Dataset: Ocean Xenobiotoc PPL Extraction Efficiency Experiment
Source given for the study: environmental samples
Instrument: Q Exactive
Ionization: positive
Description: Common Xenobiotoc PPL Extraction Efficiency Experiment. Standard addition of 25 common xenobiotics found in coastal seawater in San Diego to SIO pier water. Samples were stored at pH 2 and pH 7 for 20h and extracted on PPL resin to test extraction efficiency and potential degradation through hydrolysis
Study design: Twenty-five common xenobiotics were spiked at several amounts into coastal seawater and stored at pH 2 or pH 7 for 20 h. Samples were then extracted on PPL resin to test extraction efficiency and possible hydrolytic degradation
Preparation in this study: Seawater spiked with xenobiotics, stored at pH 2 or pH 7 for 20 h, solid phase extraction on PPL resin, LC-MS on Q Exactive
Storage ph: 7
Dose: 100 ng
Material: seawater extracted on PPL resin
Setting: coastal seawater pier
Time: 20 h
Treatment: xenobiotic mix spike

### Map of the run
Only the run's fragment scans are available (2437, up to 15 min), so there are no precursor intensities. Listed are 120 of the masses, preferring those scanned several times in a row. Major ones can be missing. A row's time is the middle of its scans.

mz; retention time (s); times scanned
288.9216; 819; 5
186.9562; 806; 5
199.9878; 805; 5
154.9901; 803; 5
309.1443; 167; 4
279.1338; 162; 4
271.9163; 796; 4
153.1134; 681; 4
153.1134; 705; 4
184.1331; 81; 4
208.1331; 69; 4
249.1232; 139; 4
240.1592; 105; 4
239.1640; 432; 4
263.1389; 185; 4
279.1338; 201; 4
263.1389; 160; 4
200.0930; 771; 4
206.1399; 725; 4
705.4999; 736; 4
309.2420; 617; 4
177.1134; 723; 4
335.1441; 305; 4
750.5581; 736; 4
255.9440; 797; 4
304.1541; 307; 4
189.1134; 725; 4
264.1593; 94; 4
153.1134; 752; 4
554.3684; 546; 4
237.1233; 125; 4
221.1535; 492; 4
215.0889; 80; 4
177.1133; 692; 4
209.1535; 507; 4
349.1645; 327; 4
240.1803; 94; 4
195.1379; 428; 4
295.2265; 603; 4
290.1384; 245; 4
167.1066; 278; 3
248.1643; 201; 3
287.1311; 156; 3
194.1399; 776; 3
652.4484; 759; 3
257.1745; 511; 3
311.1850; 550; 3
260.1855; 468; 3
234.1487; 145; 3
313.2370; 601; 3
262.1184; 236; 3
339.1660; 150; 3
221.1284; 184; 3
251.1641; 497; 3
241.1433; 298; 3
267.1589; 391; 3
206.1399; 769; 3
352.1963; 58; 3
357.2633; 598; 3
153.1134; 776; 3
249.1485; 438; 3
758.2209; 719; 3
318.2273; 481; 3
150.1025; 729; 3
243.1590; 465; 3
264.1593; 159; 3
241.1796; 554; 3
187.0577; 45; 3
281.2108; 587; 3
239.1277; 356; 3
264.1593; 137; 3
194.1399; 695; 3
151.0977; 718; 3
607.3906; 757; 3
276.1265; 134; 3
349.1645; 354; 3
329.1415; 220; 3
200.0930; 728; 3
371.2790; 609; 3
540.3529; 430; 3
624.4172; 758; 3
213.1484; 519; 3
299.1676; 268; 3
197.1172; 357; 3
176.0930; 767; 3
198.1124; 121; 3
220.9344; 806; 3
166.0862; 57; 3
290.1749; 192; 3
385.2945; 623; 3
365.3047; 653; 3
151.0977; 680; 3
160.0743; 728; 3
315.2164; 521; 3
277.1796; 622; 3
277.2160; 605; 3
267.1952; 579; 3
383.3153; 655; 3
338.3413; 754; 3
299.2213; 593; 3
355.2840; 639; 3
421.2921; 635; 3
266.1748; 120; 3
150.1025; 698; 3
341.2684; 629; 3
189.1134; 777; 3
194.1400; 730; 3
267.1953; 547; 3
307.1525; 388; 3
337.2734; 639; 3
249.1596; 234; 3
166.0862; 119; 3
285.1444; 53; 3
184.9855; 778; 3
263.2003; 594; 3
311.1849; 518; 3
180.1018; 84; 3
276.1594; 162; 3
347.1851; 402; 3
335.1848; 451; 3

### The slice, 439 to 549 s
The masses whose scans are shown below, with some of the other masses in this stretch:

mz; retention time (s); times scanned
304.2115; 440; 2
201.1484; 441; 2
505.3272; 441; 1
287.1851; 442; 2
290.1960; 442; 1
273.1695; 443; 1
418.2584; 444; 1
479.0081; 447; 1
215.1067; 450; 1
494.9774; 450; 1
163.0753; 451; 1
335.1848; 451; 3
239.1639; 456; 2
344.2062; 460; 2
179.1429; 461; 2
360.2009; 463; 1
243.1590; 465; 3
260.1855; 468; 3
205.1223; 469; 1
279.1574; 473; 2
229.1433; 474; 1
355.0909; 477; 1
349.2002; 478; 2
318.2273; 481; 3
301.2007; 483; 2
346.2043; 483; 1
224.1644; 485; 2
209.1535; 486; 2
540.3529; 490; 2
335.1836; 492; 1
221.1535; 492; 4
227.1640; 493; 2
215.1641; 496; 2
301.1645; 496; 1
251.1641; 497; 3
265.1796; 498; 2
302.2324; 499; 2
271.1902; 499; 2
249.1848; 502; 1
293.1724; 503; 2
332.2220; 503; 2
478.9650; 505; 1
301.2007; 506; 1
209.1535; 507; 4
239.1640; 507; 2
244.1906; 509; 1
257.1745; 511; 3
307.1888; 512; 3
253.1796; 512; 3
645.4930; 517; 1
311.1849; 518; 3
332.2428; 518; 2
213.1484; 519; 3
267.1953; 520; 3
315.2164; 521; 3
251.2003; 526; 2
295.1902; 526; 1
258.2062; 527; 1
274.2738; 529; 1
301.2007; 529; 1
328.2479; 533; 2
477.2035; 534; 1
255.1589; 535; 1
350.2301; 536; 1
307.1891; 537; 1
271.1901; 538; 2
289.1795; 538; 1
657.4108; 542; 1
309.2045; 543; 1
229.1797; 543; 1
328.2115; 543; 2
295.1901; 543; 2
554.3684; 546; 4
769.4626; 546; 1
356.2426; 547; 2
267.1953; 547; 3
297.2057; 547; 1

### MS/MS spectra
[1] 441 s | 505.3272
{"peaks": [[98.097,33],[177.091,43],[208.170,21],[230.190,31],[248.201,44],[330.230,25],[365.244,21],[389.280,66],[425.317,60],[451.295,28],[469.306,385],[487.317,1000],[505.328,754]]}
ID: Composition C28H45N2O6+; not identified further.
Peak assignments:
  177.091: C11H13O2+
  248.201: C16H26NO+
  389.280: C23H37N2O3+
  425.317: C27H41N2O2+ loss of CH4O4
  469.306: C28H41N2O4+ loss of 2 H2O
  487.317: C28H43N2O5+ loss of H2O
  505.328: C28H45N2O6+ precursor

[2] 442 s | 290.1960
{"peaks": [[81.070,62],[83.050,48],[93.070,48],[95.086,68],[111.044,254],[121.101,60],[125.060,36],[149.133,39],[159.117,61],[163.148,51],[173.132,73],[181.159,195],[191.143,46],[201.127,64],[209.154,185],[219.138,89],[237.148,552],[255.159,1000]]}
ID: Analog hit: 4-Oxododecanedioic acid | O=C(O)CCCCCCCC(=O)CCC(=O)O | [M+NH4]+ | delta +28.0313 | +C2H4. 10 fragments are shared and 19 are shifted. Ion C14H28NO5+, neutral C14H24O5. The formula is firmer than the structure.
Peak assignments:
  83.050: C5H7O+
  93.070: C7H9+
  95.086: C7H11+
  111.044: C6H7O2+
  125.060: C7H9O2+
  149.133: C11H17+
  163.148: C12H19+
  173.132: C13H17+
  181.159: C12H21O+
  191.143: C13H19O+
  201.127: C14H17O+
  209.154: C13H21O2+
  219.138: C14H19O2+
  237.148: C14H21O3+ loss of 2 H2O + NH3
  255.159: C14H23O4+ loss of H2O + NH3

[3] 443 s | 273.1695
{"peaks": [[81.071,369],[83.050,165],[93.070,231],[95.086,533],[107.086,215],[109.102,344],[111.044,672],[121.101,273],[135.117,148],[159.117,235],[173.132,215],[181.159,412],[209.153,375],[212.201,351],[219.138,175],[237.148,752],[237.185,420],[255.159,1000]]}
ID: Comes out with scan 2, and the two masses fit one molecule, C14H24O5, as [M+NH4]+ there and [M+H]+ here. The ion is then C14H25O5+.
Peak assignments:
  81.071: C6H9+
  83.050: C5H7O+
  93.070: C7H9+
  95.086: C7H11+
  107.086: C8H11+
  109.102: C8H13+
  111.044: C6H7O2+
  135.117: C10H15+
  159.117: C12H15+
  173.132: C13H17+
  181.159: C12H21O+ loss of C2H4O4
  209.153: C13H21O2+ loss of CH2O2 + H2O
  219.138: C14H19O2+ loss of 3 H2O
  237.148: C14H21O3+ loss of 2 H2O
  255.159: C14H23O4+ loss of H2O

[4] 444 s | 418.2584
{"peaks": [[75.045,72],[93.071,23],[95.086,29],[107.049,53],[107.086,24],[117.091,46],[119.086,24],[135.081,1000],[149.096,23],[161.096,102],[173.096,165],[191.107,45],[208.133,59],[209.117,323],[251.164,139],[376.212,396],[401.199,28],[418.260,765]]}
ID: Composition C24H36NO5+; not identified further. Class: Benzene and substituted derivatives.
Peak assignments:
  75.045: C3H7O2+
  107.049: C7H7O+
  117.091: C6H13O2+
  135.081: C9H11O+
  161.096: C11H13O+
  173.096: C12H13O+
  191.107: C12H15O2+
  208.133: C12H18NO2+
  209.117: C12H17O3+
  251.164: C15H23O3+
  376.212: C21H30NO5+ loss of C3H6
  418.260: C24H36NO5+ precursor

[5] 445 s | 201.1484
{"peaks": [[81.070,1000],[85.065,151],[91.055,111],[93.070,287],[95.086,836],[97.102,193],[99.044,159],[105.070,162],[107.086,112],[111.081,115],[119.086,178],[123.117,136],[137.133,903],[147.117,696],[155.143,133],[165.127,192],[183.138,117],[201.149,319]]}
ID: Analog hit: Brassylic acid | O=C(O)CCCCCCCCCCCC(=O)O | [M+H-H2O]+ | delta -26.0157 | -C2H2. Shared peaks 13, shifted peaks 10. Ion formula C11H21O3+. The scaffold is a hypothesis.
Peak assignments:
  81.070: C6H9+
  85.065: C5H9O+
  91.055: C7H7+
  93.070: C7H9+
  95.086: C7H11+
  97.102: C7H13+
  105.070: C8H9+
  107.086: C8H11+
  111.081: C7H11O+ loss of C4H10O2
  119.086: C9H11+
  123.117: C9H15+ loss of C2H6O3
  137.133: C10H17+ loss of CH2O2 + H2O
  147.117: C11H15+ loss of 3 H2O
  155.143: C10H19O+ loss of CH2O2
  165.127: C11H17O+ loss of 2 H2O
  183.138: C11H19O2+ loss of H2O
  201.149: C11H21O3+ precursor

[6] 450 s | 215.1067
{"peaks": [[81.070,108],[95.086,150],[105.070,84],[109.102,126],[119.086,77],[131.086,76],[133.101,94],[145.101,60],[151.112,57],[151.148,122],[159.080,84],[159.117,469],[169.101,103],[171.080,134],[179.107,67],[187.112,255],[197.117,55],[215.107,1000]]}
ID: Composition C14H15O2+; not identified further.
Peak assignments:
  81.070: C6H9+
  95.086: C7H11+
  105.070: C8H9+
  119.086: C9H11+ loss of C5H4O2
  131.086: C10H11+ loss of C4H4O2
  145.101: C11H13+ loss of C3H2O2
  159.080: C11H11O+ loss of C3H4O
  159.117: C12H15+ loss of C2O2
  169.101: C13H13+ loss of CH2O2
  171.080: C12H11O+ loss of C2H4O
  187.112: C13H15O+ loss of CO
  215.107: C14H15O2+ precursor

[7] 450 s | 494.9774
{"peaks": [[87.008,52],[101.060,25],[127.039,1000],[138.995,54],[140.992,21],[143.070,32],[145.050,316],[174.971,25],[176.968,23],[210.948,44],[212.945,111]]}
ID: Small ions: 145.050 C6H9O4+, 127.039 C6H7O3+, 87.008 C3H3O3+.

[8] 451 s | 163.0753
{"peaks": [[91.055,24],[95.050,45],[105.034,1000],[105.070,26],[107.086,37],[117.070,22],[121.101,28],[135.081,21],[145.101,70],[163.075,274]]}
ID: Composition C10H11O2+; not identified further.
Peak assignments:
  95.050: C6H7O+ loss of C4H4O
  105.034: C7H5O+ loss of C3H6O
  163.075: C10H11O2+ precursor

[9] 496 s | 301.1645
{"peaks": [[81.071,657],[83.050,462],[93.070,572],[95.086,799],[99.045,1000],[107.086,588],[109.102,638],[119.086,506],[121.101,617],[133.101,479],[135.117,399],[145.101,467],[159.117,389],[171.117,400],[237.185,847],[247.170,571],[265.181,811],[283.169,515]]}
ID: Tentative composition C15H25O6+.
Peak assignments:
  81.071: C6H9+
  83.050: C5H7O+
  93.070: C7H9+
  95.086: C7H11+
  99.045: C5H7O2+
  107.086: C8H11+
  109.102: C8H13+
  119.086: C9H11+
  135.117: C10H15+
  145.101: C11H13+
  159.117: C12H15+
  171.117: C13H15+

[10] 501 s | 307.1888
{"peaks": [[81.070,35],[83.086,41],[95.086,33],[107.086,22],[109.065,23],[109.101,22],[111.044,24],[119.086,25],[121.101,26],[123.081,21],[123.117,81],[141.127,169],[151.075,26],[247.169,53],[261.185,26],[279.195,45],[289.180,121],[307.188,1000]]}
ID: Precursor loses H2O to 289.180, CO to 279.195, CH2O2 to 261.185, C2H4O2 to 247.169. Small ions: 141.127 C9H17O+, 123.117 C9H15+, 123.081 C8H11O+, 119.086 C9H11+, 111.044 C6H7O2+, 109.101 C8H13+, 109.065 C7H9O+, 107.086 C8H11+, 95.086 C7H11+, 83.086 C6H11+, 81.070 C6H9+. Candidate ion formulas, none certain: C13H28ClN4O2+, score 0.09.

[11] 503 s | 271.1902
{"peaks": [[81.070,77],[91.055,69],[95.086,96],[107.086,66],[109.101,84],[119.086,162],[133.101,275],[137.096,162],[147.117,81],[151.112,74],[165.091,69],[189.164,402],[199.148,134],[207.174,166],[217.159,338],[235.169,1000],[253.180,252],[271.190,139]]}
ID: Likely formula C15H26O4 ([M+H]+, ion C15H27O4+). Class: Fatty Acyls.
Peak assignments:
  81.070: C6H9+
  91.055: C7H7+
  95.086: C7H11+
  107.086: C8H11+
  109.101: C8H13+
  119.086: C9H11+
  137.096: C9H13O+
  147.117: C11H15+
  151.112: C10H15O+
  189.164: C14H21+
  199.148: C15H19+
  207.174: C14H23O+ loss of CH2O2 + H2O
  217.159: C15H21O+ loss of 3 H2O
  235.169: C15H23O2+ loss of 2 H2O
  253.180: C15H25O3+ loss of H2O
  271.190: C15H27O4+ precursor

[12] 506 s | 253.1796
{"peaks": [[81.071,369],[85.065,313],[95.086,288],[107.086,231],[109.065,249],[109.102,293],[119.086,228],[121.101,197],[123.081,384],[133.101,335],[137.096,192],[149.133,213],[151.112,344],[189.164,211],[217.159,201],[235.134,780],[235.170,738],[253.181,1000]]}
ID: Composition C15H25O3+; not identified further.
Peak assignments:
  81.071: C6H9+
  85.065: C5H9O+
  95.086: C7H11+
  107.086: C8H11+
  109.065: C7H9O+
  109.102: C8H13+
  119.086: C9H11+
  123.081: C8H11O+
  137.096: C9H13O+
  149.133: C11H17+
  151.112: C10H15O+
  189.164: C14H21+ loss of CH2O2 + H2O
  217.159: C15H21O+ loss of 2 H2O
  235.170: C15H23O2+ loss of H2O
  253.181: C15H25O3+ precursor
Ranked candidates for C15H24O3 [M+H]+:
  9-(3,5-dimethylfuran-2-yl)-nonanoic acid, Cc1cc(C)c(CCCCCCCCC(=O)O)o1 (0.23)
  something else (0.77)

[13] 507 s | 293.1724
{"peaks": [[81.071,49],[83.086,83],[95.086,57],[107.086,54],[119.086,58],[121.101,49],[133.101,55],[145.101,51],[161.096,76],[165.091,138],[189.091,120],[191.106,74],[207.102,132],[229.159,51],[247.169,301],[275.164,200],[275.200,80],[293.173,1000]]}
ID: Tentative composition C15H26NaO4+. The call may need more than this one scan.
Peak assignments:
  81.071: C6H9+
  83.086: C6H11+
  95.086: C7H11+
  107.086: C8H11+
  119.086: C9H11+
  145.101: C11H13+
  161.096: C11H13O+
  165.091: C10H13O2+
  191.106: C12H15O2+
  293.173: C15H26NaO4+ precursor

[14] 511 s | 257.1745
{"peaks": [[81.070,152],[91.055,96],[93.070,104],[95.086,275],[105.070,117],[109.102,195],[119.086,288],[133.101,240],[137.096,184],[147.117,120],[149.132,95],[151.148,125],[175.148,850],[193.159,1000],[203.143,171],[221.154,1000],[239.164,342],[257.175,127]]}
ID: Tentatively the lipid FA 14:2;O2 (C14H24O4, [M+H]+).
Peak assignments:
  81.070: C6H9+
  91.055: C7H7+
  93.070: C7H9+
  95.086: C7H11+
  105.070: C8H9+
  109.102: C8H13+
  119.086: C9H11+
  137.096: C9H13O+
  147.117: C11H15+
  149.132: C11H17+
  151.148: C11H19+
  175.148: C13H19+
  193.159: C13H21O+ loss of CH2O2 + H2O
  203.143: C14H19O+ loss of 3 H2O
  221.154: C14H21O2+ loss of 2 H2O
  239.164: C14H23O3+ loss of H2O
  257.175: C14H25O4+ precursor

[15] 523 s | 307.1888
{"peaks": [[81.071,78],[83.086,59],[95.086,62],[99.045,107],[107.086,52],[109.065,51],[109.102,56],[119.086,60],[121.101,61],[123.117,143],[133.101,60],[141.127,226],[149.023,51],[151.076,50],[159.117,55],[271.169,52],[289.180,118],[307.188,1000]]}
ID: Precursor loses H2O to 289.180, 2 H2O to 271.169. Small ions: 159.117 C12H15+, 151.076 C9H11O2+, 149.023 C8H5O3+, 141.127 C9H17O+, 123.117 C9H15+, 119.086 C9H11+, 109.102 C8H13+, 109.065 C7H9O+, 107.086 C8H11+, 99.045 C5H7O2+, 95.086 C7H11+, 83.086 C6H11+, 81.071 C6H9+. Possible markers: 149.023 (phthalate).

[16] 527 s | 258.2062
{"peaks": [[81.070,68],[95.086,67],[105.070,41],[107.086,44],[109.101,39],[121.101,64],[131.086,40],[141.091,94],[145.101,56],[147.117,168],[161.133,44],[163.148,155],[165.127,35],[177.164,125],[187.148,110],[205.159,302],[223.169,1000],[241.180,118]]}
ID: Likely formula C14H24O3 ([M+NH4]+, ion C14H28NO3+). This scan alone may not settle the call.
Peak assignments:
  81.070: C6H9+
  95.086: C7H11+
  105.070: C8H9+
  107.086: C8H11+
  131.086: C10H11+
  141.091: C8H13O2+
  145.101: C11H13+
  147.117: C11H15+
  161.133: C12H17+
  163.148: C12H19+
  177.164: C13H21+
  187.148: C14H19+
  205.159: C14H21O+ loss of 2 H2O + NH3
  223.169: C14H23O2+ loss of H2O + NH3
  241.180: C14H25O3+ loss of NH3

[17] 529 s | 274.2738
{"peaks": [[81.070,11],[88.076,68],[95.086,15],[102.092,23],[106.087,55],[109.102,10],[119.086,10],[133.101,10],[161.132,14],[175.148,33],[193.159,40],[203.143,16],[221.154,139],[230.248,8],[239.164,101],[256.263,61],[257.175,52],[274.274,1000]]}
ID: Composition C16H36NO2+; not identified further.

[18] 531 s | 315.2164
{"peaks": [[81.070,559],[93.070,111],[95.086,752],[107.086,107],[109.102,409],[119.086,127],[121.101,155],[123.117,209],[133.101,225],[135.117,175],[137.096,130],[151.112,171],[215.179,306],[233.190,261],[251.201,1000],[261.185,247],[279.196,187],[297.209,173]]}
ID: Likely formula C17H30O5 ([M+H]+, ion C17H31O5+). Class: Fatty Acyls.
Peak assignments:
  81.070: C6H9+
  93.070: C7H9+
  95.086: C7H11+
  107.086: C8H11+
  109.102: C8H13+
  119.086: C9H11+
  123.117: C9H15+
  135.117: C10H15+
  137.096: C9H13O+
  151.112: C10H15O+
  215.179: C16H23+
  233.190: C16H25O+
  251.201: C16H27O2+ loss of CH2O2 + H2O
  261.185: C17H25O2+ loss of 3 H2O
  279.196: C17H27O3+ loss of 2 H2O

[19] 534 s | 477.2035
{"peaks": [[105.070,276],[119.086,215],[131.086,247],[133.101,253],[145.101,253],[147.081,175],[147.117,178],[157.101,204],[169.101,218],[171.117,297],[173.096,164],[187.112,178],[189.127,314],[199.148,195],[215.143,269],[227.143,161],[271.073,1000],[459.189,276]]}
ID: Candidate ion formulas, none certain: C25H34O7P+, score 0.86. The first would be C25H33O7P as [M+H]+. Assuming C25H34O7P+: peaks explained: 271.073 C12H16O5P+, 227.143 C16H19O+, 215.143 C15H19O+, 199.148 C15H19+, 189.127 C13H17O+, 187.112 C13H15O+, 173.096 C12H13O+, 171.117 C13H15+, 169.101 C13H13+, 157.101 C12H13+, 147.117 C11H15+, 147.081 C10H11O+, 145.101 C11H13+, 131.086 C10H11+, 119.086 C9H11+, 105.070 C8H9+.

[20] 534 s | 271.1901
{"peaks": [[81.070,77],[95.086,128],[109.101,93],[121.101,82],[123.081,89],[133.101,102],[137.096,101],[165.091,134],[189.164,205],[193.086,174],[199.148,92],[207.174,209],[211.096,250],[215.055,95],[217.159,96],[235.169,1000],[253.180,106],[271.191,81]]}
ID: Likely formula C15H26O4 ([M+H]+, ion C15H27O4+).
Peak assignments:
  81.070: C6H9+
  95.086: C7H11+
  109.101: C8H13+
  123.081: C8H11O+
  137.096: C9H13O+
  189.164: C14H21+
  199.148: C15H19+
  207.174: C14H23O+ loss of CH2O2 + H2O
  217.159: C15H21O+ loss of 3 H2O
  235.169: C15H23O2+ loss of 2 H2O
  253.180: C15H25O3+ loss of H2O
  271.191: C15H27O4+ precursor

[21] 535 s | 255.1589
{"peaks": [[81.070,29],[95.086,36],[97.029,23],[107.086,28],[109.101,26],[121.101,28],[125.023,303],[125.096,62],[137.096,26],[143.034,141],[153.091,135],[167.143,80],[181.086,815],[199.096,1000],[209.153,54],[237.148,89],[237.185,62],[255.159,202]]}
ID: Composition C14H23O4+; not identified further.
Peak assignments:
  125.023: C6H5O3+
  125.096: C8H13O+
  143.034: C6H7O4+
  153.091: C9H13O2+
  167.143: C11H19O+ loss of C3H4O3
  181.086: C10H13O3+ loss of C4H10O
  199.096: C10H15O4+ loss of C4H8
  209.153: C13H21O2+ loss of CH2O2
  237.148: C14H21O3+ loss of H2O
  255.159: C14H23O4+ precursor

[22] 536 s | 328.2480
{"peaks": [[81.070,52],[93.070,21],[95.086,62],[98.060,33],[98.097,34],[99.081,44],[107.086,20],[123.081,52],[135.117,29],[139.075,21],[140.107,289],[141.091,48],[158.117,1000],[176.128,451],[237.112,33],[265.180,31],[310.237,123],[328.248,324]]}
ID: Level 3: C18H33NO4 | [M+H]+ | CC(C)CC1NC(=O)CCCCCCCC(C)OC(=O)CC1O or isomer.
Peak assignments:
  107.086: C8H11+
  123.081: C8H11O+
  135.117: C10H15+
  140.107: C8H14NO+
  158.117: C8H16NO2+
  176.128: C8H18NO3+
  310.237: C18H32NO3+ loss of H2O
  328.248: C18H34NO4+ precursor

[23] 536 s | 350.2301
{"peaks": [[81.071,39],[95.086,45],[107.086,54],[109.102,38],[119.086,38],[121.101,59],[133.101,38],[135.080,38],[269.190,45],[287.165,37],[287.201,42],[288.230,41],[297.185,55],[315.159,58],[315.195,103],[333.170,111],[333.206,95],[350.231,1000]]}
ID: Elutes with scan 22, and the two masses fit one molecule, C18H33NO4, as [M+H]+ there and [M+Na]+ here. That would make the ion C18H33NNaO4+.
Peak assignments:
  81.071: C6H9+
  95.086: C7H11+
  107.086: C8H11+
  109.102: C8H13+
  119.086: C9H11+
  135.080: C9H11O+
  288.230: C17H31NNaO+ loss of CH2O3
  350.231: C18H33NNaO4+ precursor

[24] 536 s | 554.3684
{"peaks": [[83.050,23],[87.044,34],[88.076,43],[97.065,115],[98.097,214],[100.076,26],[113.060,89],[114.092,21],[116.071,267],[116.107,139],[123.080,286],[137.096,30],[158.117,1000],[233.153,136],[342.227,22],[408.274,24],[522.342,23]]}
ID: Composition C30H52NO8+; not identified further. Class: Organooxygen compounds.
Peak assignments:
  88.076: C4H10NO+
  97.065: C6H9O+
  98.097: C6H12N+
  113.060: C6H9O2+
  116.071: C5H10NO2+
  116.107: C6H14NO+
  123.080: C8H11O+
  158.117: C8H16NO2+
  233.153: C15H21O2+

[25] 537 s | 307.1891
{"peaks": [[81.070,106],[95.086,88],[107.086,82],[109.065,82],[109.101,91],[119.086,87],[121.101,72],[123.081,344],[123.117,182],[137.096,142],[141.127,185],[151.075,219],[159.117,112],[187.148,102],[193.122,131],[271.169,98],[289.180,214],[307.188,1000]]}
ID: Precursor loses H2O to 289.180, 2 H2O to 271.169. Small ions: 159.117 C12H15+, 141.127 C9H17O+, 137.096 C9H13O+, 123.117 C9H15+, 123.081 C8H11O+, 119.086 C9H11+, 109.101 C8H13+, 109.065 C7H9O+, 107.086 C8H11+, 95.086 C7H11+, 81.070 C6H9+. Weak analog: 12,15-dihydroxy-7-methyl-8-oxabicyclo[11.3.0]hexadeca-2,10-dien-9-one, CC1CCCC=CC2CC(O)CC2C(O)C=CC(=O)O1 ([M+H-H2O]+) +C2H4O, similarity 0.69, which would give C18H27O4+.

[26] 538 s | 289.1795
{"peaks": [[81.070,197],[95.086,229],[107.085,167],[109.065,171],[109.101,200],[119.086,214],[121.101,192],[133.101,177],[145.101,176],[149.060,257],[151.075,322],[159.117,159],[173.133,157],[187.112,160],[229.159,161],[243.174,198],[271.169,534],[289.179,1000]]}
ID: Composition C18H25O3+; not identified further.
Peak assignments:
  81.070: C6H9+
  95.086: C7H11+
  107.085: C8H11+
  109.065: C7H9O+
  109.101: C8H13+
  119.086: C9H11+
  145.101: C11H13+
  149.060: C9H9O2+
  151.075: C9H11O2+
  159.117: C12H15+
  173.133: C13H17+
  187.112: C13H15O+
  229.159: C16H21O+ loss of C2H4O2
  243.174: C17H23O+ loss of CH2O2
  271.169: C18H23O2+ loss of H2O
  289.179: C18H25O3+ precursor

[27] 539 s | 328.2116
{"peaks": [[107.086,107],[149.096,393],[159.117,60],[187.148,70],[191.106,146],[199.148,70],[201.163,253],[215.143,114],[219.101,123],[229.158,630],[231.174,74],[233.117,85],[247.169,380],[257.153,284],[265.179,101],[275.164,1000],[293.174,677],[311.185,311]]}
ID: Likely formula C17H26O5 ([M+NH4]+, ion C17H30NO5+).
Peak assignments:
  107.086: C8H11+
  149.096: C10H13O+
  159.117: C12H15+
  187.148: C14H19+
  199.148: C15H19+
  201.163: C15H21+
  215.143: C15H19O+
  229.158: C16H21O+
  231.174: C16H23O+
  233.117: C14H17O3+
  247.169: C16H23O2+
  257.153: C17H21O2+
  265.179: C16H25O3+ loss of CH5NO2

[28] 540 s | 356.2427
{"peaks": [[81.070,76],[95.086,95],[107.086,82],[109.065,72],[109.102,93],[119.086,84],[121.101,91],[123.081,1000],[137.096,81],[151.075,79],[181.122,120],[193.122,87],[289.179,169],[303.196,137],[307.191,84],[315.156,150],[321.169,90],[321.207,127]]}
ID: Likely formula C19H30O5 ([M+NH4]+, ion C19H34NO5+).
Peak assignments:
  81.070: C6H9+
  95.086: C7H11+
  107.086: C8H11+
  109.065: C7H9O+
  109.102: C8H13+
  119.086: C9H11+
  123.081: C8H11O+
  137.096: C9H13O+
  151.075: C9H11O2+
  181.122: C11H17O2+
  193.122: C12H17O2+
  303.196: C19H27O3+ loss of 2 H2O + NH3
  307.191: C18H27O4+
  321.207: C19H29O4+ loss of H2O + NH3

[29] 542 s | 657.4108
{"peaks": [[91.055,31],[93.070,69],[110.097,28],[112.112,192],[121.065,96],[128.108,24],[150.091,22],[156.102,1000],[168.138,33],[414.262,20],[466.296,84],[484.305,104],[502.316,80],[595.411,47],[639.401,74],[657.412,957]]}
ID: Candidate ion formulas, none certain: C37H57N2O8+, score 0.70. The first would be C37H56N2O8 as [M+H]+. Assuming C37H57N2O8+: peaks explained: 639.401 C37H55N2O7+, 595.411 C36H55N2O5+, 502.316 C29H44NO6+, 484.305 C29H42NO5+, 466.296 C29H40NO4+, 156.102 C8H14NO2+, 121.065 C8H9O+, 112.112 C7H14N+, 93.070 C7H9+.

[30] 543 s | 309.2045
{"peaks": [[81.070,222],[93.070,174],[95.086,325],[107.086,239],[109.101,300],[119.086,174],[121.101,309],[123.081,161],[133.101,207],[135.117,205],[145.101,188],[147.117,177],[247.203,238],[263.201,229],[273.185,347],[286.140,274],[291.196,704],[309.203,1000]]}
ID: Precursor loses H2O to 291.196, 2 H2O to 273.185, CH2O2 to 263.201. Small ions: 147.117 C11H15+, 145.101 C11H13+, 135.117 C10H15+, 123.081 C8H11O+, 119.086 C9H11+, 109.101 C8H13+, 107.086 C8H11+, 95.086 C7H11+, 93.070 C7H9+, 81.070 C6H9+.

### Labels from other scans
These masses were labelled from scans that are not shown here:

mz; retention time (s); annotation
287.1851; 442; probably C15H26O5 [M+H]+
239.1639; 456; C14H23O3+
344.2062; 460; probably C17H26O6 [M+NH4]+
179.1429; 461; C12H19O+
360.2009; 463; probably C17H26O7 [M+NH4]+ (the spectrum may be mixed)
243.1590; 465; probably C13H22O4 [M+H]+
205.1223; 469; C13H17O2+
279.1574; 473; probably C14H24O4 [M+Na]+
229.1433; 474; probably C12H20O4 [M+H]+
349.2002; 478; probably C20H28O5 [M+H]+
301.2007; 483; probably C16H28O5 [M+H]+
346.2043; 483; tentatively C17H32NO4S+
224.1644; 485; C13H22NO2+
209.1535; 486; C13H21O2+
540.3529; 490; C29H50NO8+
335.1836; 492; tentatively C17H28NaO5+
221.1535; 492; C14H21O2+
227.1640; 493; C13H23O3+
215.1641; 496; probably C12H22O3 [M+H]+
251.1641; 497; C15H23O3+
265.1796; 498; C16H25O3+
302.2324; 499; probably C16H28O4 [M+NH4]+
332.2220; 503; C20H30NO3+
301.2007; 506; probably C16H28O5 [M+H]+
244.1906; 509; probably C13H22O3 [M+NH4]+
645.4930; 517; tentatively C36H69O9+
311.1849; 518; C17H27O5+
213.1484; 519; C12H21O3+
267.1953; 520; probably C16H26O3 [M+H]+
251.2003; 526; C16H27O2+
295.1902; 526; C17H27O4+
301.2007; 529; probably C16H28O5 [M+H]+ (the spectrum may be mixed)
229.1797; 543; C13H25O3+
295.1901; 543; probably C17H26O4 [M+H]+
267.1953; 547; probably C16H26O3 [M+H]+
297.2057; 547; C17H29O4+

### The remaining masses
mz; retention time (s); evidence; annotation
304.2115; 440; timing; probably [M+NH4]+ of the molecule that gives 287.1851 (C15H26O5)
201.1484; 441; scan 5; C11H21O3+
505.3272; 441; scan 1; C28H45N2O6+
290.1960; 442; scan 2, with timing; probably [M+NH4]+ of the molecule that gives 273.1695 (C14H24O5)
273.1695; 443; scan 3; probably C14H24O5 [M+H]+
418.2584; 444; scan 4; C24H36NO5+
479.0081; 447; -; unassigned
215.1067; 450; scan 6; C14H15O2+
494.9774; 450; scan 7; unassigned
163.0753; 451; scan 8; C10H11O2+
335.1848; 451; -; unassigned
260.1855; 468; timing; probably [M+NH4]+ of the molecule that gives 243.1590 (C13H22O4)
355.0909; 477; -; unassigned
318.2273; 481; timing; probably [M+NH4]+ of the molecule that gives 301.2007 (C16H28O5)
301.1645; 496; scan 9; tentatively C15H25O6+
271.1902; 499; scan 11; probably C15H26O4 [M+H]+
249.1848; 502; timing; probably [M+H-2H2O]+ of the molecule that gives 302.2324 (C16H28O4)
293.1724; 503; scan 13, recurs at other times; tentatively C15H26NaO4+ (perhaps background, or a peak's tail)
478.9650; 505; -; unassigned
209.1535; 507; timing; probably [M+H-H2O]+ of the molecule that gives 244.1906 (C13H22O3)
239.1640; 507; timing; probably [M+H-H2O]+ of the molecule that gives 257.1745 (tentatively FA 14:2;O2)
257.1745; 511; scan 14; tentatively FA 14:2;O2, C14H24O4 [M+H]+
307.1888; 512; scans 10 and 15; unassigned
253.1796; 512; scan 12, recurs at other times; C15H25O3+ (perhaps background, or a peak's tail)
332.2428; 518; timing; probably [M+NH4]+ of the molecule that gives 315.2164 (C17H30O5)
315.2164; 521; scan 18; probably C17H30O5 [M+H]+
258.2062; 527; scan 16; probably C14H24O3 [M+NH4]+
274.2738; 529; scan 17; probably C16H36NO2+
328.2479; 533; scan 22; tentatively CC(C)CC1NC(=O)CCCCCCCC(C)OC(=O)CC1O or an isomer, C18H33NO4 [M+H]+
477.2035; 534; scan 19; unassigned
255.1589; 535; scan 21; C14H23O4+
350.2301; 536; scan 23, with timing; probably [M+Na]+ of the molecule that gives 328.2479 (tentatively CC(C)CC1NC(=O)CCCCCCCC(C)OC(=O)CC1O or an isomer)
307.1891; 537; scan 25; unassigned
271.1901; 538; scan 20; probably C15H26O4 [M+H]+
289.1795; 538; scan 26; C18H25O3+
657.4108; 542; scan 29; unassigned
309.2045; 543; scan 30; unassigned
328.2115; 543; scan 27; probably C17H26O5 [M+NH4]+
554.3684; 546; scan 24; C30H52NO8+
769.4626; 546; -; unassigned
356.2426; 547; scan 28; probably C19H30O5 [M+NH4]+

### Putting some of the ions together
- At 442 s, 2 masses probably come from one molecule, C15H26O5: 287.1851 [M+H]+ and 304.2115 [M+NH4]+.
- At 443 s, 2 masses probably come from one molecule, C14H24O5: 273.1695 [M+H]+ and 290.1960 [M+NH4]+.
- At 465 s, 2 masses probably come from one molecule, C13H22O4: 243.1590 [M+H]+ and 260.1855 [M+NH4]+.
- At 483 s, 2 masses probably come from one molecule, C16H28O5: 301.2007 [M+H]+ and 318.2273 [M+NH4]+.
- At 499 s, 2 masses probably come from one molecule, C16H28O4: 302.2324 [M+NH4]+ and 249.1848 [M+H-2H2O]+.
- At 509 s, 2 masses probably come from one molecule, C13H22O3: 244.1906 [M+NH4]+ and 209.1535 [M+H-H2O]+.
- At 511 s, 2 masses probably come from one molecule, tentatively FA 14:2;O2 (C14H24O4): 257.1745 [M+H]+ and 239.1640 [M+H-H2O]+.
- At 521 s, 2 masses probably come from one molecule, C17H30O5: 315.2164 [M+H]+ and 332.2428 [M+NH4]+.
- At 533 s, 2 masses probably come from one molecule, tentatively CC(C)CC1NC(=O)CCCCCCCC(C)OC(=O)CC1O or an isomer (C18H33NO4): 328.2479 [M+H]+ and 350.2301 [M+Na]+.